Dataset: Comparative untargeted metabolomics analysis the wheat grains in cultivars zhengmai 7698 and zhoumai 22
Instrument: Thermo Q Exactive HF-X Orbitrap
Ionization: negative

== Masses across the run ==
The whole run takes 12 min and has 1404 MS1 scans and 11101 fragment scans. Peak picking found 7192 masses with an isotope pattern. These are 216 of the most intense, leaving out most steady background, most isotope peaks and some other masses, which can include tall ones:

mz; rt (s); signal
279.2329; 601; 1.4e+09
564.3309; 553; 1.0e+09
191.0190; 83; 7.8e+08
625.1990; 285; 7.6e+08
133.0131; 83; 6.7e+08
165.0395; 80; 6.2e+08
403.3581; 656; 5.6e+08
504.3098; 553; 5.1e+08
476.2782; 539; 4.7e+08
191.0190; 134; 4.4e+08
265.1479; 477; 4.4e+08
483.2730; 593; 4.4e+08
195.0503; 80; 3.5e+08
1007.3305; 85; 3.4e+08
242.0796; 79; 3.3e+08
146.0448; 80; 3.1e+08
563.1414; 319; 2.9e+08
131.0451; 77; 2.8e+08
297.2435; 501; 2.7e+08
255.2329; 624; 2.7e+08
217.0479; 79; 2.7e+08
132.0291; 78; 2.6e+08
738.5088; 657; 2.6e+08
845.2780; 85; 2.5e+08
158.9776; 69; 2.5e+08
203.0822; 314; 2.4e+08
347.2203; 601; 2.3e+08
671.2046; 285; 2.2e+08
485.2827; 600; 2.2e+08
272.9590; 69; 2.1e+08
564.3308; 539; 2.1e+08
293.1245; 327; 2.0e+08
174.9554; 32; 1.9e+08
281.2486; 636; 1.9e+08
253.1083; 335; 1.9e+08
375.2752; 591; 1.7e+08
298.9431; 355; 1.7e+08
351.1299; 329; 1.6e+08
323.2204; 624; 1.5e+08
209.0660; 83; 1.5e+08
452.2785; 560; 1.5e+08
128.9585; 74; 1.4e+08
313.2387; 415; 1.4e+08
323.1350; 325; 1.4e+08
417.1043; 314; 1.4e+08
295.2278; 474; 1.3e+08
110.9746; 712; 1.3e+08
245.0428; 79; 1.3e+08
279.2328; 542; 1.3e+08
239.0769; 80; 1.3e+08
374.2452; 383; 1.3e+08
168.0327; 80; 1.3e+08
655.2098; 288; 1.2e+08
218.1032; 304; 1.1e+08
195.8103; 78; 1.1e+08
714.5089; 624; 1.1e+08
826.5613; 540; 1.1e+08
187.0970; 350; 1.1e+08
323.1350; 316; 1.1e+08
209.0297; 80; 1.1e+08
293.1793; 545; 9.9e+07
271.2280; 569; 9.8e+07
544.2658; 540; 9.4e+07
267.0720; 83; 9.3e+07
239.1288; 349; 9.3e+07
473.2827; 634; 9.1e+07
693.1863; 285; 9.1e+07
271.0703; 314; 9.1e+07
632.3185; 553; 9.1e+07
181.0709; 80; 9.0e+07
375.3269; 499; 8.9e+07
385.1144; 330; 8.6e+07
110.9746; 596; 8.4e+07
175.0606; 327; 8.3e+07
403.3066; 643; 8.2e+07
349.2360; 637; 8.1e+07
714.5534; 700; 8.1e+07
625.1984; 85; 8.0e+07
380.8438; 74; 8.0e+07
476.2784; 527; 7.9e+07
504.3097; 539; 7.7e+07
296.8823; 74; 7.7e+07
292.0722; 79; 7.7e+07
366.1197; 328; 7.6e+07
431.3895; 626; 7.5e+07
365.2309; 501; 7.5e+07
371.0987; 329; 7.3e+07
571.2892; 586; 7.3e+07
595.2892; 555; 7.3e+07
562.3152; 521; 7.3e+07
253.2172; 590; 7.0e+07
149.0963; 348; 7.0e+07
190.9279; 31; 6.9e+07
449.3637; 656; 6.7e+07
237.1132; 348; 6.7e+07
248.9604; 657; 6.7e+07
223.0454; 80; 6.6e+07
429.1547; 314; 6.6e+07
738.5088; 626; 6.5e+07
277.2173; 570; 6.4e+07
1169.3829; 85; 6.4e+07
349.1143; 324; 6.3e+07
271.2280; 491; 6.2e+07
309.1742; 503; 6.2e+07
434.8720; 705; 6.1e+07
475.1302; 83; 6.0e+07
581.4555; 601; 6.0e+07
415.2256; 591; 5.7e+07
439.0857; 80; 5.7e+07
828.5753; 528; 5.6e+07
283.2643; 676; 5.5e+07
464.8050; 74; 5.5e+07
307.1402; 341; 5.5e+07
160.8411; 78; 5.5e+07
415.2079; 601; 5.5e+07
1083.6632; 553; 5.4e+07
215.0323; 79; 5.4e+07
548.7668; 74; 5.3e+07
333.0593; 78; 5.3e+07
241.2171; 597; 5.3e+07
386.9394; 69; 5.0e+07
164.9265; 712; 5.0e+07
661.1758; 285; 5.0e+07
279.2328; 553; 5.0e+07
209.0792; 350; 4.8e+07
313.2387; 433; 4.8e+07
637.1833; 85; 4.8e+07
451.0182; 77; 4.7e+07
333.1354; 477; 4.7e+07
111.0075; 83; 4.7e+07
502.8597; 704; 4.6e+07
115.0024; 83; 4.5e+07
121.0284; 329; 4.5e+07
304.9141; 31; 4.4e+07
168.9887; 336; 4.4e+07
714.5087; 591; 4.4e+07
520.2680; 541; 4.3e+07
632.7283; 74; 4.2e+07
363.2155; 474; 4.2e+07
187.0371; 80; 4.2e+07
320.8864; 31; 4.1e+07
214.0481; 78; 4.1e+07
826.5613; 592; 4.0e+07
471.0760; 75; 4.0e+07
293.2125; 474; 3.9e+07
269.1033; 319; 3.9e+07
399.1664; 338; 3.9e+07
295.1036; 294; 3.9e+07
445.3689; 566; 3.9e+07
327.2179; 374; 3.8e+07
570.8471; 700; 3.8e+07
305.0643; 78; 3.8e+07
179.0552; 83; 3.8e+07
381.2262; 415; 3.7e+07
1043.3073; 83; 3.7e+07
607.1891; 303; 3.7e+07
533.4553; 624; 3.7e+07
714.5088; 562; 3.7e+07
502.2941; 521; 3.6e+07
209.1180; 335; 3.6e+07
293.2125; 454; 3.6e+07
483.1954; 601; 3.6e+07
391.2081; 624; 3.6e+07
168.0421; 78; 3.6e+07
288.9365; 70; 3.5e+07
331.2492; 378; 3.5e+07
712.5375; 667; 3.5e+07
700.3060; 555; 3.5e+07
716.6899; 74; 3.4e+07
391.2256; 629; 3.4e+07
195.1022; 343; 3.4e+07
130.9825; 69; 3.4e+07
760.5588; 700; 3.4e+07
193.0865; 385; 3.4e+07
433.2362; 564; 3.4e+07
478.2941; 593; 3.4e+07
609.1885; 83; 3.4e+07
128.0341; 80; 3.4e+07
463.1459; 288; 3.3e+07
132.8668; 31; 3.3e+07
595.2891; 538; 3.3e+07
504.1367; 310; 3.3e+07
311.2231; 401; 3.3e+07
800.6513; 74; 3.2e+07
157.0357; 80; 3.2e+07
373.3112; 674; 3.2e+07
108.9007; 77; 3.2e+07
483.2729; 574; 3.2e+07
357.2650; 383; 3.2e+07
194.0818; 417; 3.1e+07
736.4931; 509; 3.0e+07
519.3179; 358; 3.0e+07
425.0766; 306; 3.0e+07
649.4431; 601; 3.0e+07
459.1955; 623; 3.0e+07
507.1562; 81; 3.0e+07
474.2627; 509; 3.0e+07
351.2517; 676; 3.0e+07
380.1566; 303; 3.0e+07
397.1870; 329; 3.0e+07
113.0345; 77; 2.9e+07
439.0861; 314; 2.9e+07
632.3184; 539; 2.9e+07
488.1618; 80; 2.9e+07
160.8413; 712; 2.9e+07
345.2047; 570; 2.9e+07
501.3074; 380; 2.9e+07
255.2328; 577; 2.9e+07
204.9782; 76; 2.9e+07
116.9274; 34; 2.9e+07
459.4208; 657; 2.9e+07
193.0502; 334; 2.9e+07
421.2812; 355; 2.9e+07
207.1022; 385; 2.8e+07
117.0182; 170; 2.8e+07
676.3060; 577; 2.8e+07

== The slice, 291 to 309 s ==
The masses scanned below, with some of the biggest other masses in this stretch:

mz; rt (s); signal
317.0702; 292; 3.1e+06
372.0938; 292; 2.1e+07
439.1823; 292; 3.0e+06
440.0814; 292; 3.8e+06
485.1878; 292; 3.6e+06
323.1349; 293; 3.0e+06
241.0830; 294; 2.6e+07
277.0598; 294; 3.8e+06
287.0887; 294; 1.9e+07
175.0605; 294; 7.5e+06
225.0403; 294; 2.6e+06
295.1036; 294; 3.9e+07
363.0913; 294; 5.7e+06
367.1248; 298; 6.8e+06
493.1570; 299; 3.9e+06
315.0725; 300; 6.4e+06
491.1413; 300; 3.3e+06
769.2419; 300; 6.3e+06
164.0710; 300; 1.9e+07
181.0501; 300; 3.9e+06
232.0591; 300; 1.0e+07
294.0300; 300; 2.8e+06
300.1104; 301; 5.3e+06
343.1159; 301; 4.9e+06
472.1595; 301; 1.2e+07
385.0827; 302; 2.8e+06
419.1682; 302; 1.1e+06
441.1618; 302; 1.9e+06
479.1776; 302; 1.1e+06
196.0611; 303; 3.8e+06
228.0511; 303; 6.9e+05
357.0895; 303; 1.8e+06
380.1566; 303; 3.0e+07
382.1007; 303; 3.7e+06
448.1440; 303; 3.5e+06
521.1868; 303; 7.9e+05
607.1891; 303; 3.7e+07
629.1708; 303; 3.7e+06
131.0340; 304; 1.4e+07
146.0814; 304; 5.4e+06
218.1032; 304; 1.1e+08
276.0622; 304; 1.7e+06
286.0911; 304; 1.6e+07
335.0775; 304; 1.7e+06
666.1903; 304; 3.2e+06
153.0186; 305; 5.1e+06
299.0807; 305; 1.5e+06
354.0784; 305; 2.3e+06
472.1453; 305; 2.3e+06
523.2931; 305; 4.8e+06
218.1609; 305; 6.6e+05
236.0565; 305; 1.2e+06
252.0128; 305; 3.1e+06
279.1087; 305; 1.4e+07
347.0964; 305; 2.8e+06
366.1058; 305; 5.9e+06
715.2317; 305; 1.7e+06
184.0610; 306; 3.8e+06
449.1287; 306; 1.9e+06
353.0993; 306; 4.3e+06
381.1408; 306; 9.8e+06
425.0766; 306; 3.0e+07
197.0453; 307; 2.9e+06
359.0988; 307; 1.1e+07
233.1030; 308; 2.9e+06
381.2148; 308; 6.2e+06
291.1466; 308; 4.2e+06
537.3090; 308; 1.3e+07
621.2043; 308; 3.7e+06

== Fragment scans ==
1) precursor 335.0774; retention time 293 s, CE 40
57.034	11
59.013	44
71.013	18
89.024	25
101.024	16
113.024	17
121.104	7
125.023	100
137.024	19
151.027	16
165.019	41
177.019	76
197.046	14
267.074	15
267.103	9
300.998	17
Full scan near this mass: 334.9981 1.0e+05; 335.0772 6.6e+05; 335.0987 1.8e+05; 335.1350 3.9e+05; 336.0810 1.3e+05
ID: Assigned product ions: 177.019 C9H5O4-, 165.019 C8H5O4-, 137.024 C7H5O3-, 125.023 C6H5O3-, 89.024 C3H5O3-, 59.013 C2H3O2-. Tentative composition C16H15O8-. Confidence 0.67. The spectrum may be mixed.

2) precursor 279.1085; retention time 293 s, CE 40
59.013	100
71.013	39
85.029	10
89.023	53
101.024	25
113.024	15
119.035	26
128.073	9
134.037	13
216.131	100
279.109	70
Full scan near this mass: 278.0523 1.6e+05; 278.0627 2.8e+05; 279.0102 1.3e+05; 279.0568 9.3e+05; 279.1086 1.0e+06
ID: Formula: undetermined. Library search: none. The spectrum may be mixed.

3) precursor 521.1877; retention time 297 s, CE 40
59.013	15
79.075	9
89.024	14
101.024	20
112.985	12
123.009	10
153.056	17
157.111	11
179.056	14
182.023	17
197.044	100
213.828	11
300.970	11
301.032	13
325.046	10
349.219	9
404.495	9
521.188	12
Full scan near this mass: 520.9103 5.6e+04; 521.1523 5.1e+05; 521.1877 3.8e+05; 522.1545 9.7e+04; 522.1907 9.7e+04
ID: Formula: undetermined. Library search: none. The spectrum may be mixed.

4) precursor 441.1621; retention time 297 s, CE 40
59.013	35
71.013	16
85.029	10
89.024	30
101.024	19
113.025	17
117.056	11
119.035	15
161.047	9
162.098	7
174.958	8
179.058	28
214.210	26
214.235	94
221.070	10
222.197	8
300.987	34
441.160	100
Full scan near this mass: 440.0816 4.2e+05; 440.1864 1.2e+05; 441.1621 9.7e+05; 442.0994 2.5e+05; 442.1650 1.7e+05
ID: Mass differences fit C12H20O10 to 117.056. Tentative composition C17H29O13-.

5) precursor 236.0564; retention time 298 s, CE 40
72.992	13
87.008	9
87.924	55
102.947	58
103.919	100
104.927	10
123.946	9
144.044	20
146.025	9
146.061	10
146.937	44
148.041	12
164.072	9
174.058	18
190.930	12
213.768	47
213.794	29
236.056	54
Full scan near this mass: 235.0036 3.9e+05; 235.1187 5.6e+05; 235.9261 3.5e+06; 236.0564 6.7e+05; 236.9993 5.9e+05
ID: Assigned product ions: 144.044 C9H6NO-, 72.992 C2HO3-. Tentative composition C11H10NO5-. Some main peaks are unassigned, so the spectrum may be mixed. The spectrum may be mixed.

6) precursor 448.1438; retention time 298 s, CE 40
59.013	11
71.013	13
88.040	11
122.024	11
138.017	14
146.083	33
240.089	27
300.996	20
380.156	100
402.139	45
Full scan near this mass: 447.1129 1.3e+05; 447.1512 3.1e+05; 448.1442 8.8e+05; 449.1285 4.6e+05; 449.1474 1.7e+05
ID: Ion formula C16H27NNaO12-; adduct and structure open. Another ion of the same compound would help confirm this.

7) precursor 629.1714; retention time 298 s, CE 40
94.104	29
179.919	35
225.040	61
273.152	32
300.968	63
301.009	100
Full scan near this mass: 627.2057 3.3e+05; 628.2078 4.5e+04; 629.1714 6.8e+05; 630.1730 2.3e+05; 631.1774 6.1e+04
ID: Tentative composition C25H34NaO17-. Another ion of the same compound would help confirm this.

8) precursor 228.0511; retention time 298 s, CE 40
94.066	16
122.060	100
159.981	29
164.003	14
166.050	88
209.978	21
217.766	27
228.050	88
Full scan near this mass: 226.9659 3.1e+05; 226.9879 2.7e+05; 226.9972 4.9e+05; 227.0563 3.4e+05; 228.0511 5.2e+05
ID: Assigned ions: 166.050 C8H8NO3-, 122.060 C7H8NO-, 94.066 C6H8N-. Tentative composition C9H10NO6-. Confidence 0.57.

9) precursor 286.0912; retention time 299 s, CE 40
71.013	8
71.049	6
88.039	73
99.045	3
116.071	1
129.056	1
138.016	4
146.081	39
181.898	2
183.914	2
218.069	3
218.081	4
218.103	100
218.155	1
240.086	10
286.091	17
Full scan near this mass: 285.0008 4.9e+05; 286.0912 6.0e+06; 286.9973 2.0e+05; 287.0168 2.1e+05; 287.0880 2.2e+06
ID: Ion formula C10H17NNaO7-; adduct and structure open. Confidence 0.98. Likely class: Organooxygen compounds. Another ion of the same compound would help confirm this.

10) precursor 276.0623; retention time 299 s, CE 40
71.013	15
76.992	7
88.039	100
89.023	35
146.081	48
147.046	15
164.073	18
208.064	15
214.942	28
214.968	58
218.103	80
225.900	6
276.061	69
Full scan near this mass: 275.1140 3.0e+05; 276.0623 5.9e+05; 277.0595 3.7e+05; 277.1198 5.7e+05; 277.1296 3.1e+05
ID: Formula: undetermined. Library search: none.

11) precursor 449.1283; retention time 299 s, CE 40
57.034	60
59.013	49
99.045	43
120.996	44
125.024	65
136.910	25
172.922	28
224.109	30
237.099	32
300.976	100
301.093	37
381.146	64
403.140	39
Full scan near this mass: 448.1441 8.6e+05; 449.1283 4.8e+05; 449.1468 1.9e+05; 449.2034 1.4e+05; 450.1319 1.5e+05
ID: Tentative composition C16H24F3O11-. Another ion of the same compound would help confirm this. Some main peaks are unassigned, so the spectrum may be mixed.

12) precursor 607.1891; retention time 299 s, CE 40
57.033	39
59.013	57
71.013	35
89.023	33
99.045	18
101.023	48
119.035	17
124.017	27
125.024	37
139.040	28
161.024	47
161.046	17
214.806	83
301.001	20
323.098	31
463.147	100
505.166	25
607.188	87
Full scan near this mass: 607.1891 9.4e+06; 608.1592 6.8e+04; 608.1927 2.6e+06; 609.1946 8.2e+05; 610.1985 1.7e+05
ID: Formula: undetermined. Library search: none.

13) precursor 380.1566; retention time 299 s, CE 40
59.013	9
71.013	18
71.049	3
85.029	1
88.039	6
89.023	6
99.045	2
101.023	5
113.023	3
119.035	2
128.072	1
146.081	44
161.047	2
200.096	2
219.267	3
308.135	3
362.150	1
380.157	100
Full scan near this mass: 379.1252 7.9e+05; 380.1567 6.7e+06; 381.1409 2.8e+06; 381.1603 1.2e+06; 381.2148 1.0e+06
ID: Formula: undetermined. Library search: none.

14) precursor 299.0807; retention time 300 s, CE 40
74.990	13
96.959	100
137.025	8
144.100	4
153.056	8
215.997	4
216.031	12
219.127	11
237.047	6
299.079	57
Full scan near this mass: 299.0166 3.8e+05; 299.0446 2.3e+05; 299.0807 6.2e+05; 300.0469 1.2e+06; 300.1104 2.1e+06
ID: Tentative composition C10H19O8S-. Confidence 0.62. The spectrum may be mixed.

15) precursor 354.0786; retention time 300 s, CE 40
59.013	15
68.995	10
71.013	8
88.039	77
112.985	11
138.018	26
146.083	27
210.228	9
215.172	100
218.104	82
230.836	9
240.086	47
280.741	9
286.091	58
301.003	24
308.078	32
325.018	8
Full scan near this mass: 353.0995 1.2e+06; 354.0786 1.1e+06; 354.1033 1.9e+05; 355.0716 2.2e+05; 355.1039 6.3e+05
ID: Formula: undetermined. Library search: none.

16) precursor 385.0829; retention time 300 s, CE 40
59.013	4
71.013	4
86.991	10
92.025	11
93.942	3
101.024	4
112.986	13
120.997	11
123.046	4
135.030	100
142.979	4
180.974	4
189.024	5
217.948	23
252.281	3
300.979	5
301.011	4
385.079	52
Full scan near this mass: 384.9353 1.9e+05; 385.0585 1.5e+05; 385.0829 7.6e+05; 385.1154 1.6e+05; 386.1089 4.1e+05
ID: Formula candidates: C14H17N4O7S-, score 0.17. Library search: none.

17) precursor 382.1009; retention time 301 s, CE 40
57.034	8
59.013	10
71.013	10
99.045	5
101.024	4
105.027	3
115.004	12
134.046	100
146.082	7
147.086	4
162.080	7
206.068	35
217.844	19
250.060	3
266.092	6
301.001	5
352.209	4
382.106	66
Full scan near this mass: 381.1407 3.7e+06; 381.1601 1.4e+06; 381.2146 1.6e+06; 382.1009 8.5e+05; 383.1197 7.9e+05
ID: Mass differences fit C6H8O6 to 206.068. Formula: undetermined. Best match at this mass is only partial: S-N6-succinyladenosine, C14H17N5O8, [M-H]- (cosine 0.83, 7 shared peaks). The spectrum may be mixed.

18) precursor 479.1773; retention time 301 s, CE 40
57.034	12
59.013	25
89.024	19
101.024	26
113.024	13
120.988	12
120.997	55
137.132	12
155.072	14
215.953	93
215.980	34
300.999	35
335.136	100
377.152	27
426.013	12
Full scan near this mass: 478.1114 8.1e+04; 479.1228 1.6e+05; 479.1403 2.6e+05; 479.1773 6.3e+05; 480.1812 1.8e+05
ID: Formula: undetermined. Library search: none.

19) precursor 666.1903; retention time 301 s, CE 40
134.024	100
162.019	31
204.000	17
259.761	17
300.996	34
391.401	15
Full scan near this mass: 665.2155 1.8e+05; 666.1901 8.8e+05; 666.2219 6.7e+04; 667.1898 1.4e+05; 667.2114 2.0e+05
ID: Formula candidates: C37H33NO9P-, score 0.32. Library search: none.

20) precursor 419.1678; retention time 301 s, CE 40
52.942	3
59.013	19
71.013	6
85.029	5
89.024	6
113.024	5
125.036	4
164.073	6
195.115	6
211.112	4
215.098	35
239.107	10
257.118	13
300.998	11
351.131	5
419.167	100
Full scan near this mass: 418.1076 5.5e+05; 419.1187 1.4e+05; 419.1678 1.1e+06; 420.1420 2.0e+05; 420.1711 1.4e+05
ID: Formula: undetermined. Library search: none.

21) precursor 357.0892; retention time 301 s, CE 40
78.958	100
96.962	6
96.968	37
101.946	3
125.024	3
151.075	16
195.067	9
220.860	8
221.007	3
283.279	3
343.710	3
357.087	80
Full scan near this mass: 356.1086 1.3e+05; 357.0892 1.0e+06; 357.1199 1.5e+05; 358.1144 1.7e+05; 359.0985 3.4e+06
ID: Tentative composition C11H22N2O7PS-. Confidence 0.87.

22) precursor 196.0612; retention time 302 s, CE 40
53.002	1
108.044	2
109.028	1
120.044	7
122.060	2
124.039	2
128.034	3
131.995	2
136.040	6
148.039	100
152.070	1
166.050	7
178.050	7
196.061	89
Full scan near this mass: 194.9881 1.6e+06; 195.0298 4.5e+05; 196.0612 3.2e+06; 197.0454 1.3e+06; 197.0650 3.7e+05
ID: C9H10NO4-; most likely C9H11NO4 as [M-H]-. No structure assigned. Confidence 0.84.

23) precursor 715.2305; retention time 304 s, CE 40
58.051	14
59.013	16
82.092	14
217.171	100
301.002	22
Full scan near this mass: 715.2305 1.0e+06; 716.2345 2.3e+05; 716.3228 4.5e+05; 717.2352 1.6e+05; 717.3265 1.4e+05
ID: Tentative composition C28H43O21-. Another ion of the same compound would help confirm this. Some main peaks are unassigned, so the spectrum may be mixed.

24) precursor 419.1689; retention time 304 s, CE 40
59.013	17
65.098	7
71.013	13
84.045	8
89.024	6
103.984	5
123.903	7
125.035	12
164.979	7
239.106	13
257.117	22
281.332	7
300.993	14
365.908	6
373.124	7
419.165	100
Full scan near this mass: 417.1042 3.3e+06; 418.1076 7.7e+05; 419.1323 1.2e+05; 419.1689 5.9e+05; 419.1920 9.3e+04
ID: Mass differences fit C2H6O to 373.124. Formula: undetermined. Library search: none.

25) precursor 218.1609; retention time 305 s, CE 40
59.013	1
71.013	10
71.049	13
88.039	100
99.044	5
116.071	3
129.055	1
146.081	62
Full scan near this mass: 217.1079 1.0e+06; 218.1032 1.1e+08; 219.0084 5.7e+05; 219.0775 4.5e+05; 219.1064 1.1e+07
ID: Formula: undetermined. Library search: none. The spectrum may be mixed.

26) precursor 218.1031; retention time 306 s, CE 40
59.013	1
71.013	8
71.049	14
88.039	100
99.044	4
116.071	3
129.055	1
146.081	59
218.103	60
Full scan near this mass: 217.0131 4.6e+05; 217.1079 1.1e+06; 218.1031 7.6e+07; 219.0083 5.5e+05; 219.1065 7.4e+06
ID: pantothenic acid, C9H17NO5, [M-H]-, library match (level 2). SMILES CC(C)(CO)C(O)C(=O)NCCC(=O)O. Class: Organooxygen compounds.

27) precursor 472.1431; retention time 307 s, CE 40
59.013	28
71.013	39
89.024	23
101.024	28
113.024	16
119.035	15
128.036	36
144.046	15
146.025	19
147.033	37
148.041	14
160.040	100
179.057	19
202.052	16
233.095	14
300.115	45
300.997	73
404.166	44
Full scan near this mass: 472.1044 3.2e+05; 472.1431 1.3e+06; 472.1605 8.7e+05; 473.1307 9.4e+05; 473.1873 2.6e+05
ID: Formula: undetermined. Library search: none.

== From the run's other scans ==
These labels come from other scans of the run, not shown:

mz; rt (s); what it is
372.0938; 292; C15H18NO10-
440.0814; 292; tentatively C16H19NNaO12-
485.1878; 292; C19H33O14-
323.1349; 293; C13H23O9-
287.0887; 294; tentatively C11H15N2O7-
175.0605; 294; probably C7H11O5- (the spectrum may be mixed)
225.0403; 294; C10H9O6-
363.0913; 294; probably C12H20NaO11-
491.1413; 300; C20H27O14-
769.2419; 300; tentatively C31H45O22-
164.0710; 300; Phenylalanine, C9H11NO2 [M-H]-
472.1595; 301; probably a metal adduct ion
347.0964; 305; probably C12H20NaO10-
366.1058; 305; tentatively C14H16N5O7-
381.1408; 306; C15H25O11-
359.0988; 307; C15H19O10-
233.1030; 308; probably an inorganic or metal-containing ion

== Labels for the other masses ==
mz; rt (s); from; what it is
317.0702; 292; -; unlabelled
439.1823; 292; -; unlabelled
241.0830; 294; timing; probably [M-H]- of the molecule that gives 287.0887 (tentatively C10H14N2O5)
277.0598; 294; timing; probably [M+Cl]- of the molecule that gives 287.0887 (tentatively C10H14N2O5)
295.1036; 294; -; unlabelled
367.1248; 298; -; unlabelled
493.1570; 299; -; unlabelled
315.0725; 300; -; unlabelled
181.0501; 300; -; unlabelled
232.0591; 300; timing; probably [M-H+HCOONa]- of the molecule that gives 164.0710 (Phenylalanine)
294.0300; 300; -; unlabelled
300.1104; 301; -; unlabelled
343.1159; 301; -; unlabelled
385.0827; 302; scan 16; unlabelled
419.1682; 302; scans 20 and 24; unlabelled
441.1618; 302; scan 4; tentatively C17H29O13-
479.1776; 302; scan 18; unlabelled
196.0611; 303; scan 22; probably C9H11NO4 [M-H]-
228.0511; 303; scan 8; tentatively C9H10NO6-
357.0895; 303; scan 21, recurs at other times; tentatively C11H22N2O7PS- (perhaps background, or a peak's tail)
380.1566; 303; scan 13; unlabelled
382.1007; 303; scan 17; unlabelled
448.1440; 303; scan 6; probably C16H27NNaO12-
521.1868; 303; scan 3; unlabelled
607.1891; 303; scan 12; unlabelled
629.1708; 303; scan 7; tentatively C25H34NaO17-
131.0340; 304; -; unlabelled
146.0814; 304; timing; probably an in-source fragment of the molecule that gives 218.1032 (putatively pantothenic acid)
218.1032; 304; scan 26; putatively pantothenic acid, C9H17NO5 [M-H]-
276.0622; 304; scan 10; unlabelled
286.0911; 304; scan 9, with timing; probably [M-H+HCOONa]- of the molecule that gives 218.1032 (putatively pantothenic acid)
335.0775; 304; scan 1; tentatively C16H15O8- (the spectrum may be mixed)
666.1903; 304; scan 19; unlabelled
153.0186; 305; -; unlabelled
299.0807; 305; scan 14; tentatively C10H19O8S- (the spectrum may be mixed)
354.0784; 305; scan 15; unlabelled
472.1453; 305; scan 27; unlabelled
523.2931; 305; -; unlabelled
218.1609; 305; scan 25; unlabelled
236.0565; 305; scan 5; tentatively C11H10NO5- (the spectrum may be mixed)
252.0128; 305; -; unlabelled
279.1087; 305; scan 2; unlabelled
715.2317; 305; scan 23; tentatively C28H43O21- (the spectrum may be mixed)
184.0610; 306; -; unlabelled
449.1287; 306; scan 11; tentatively C16H24F3O11- (the spectrum may be mixed)
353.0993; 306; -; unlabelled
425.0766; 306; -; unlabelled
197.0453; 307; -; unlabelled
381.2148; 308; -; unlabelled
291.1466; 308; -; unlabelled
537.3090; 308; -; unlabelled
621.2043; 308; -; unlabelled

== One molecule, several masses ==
- At 294 s, 3 masses probably come from one molecule, C10H14N2O5: 287.0887 [M+HCOO]-, 241.0830 [M-H]- and 277.0598 [M+Cl]-.
- At 300 s, 2 masses probably come from one molecule, Phenylalanine (C9H11NO2): 164.0710 [M-H]- and 232.0591 [M-H+HCOONa]-.
- At 304 s, 3 masses probably come from one molecule, putatively pantothenic acid (C9H17NO5): 218.1032 [M-H]-, 286.0911 [M-H+HCOONa]- and 146.0814 fragment.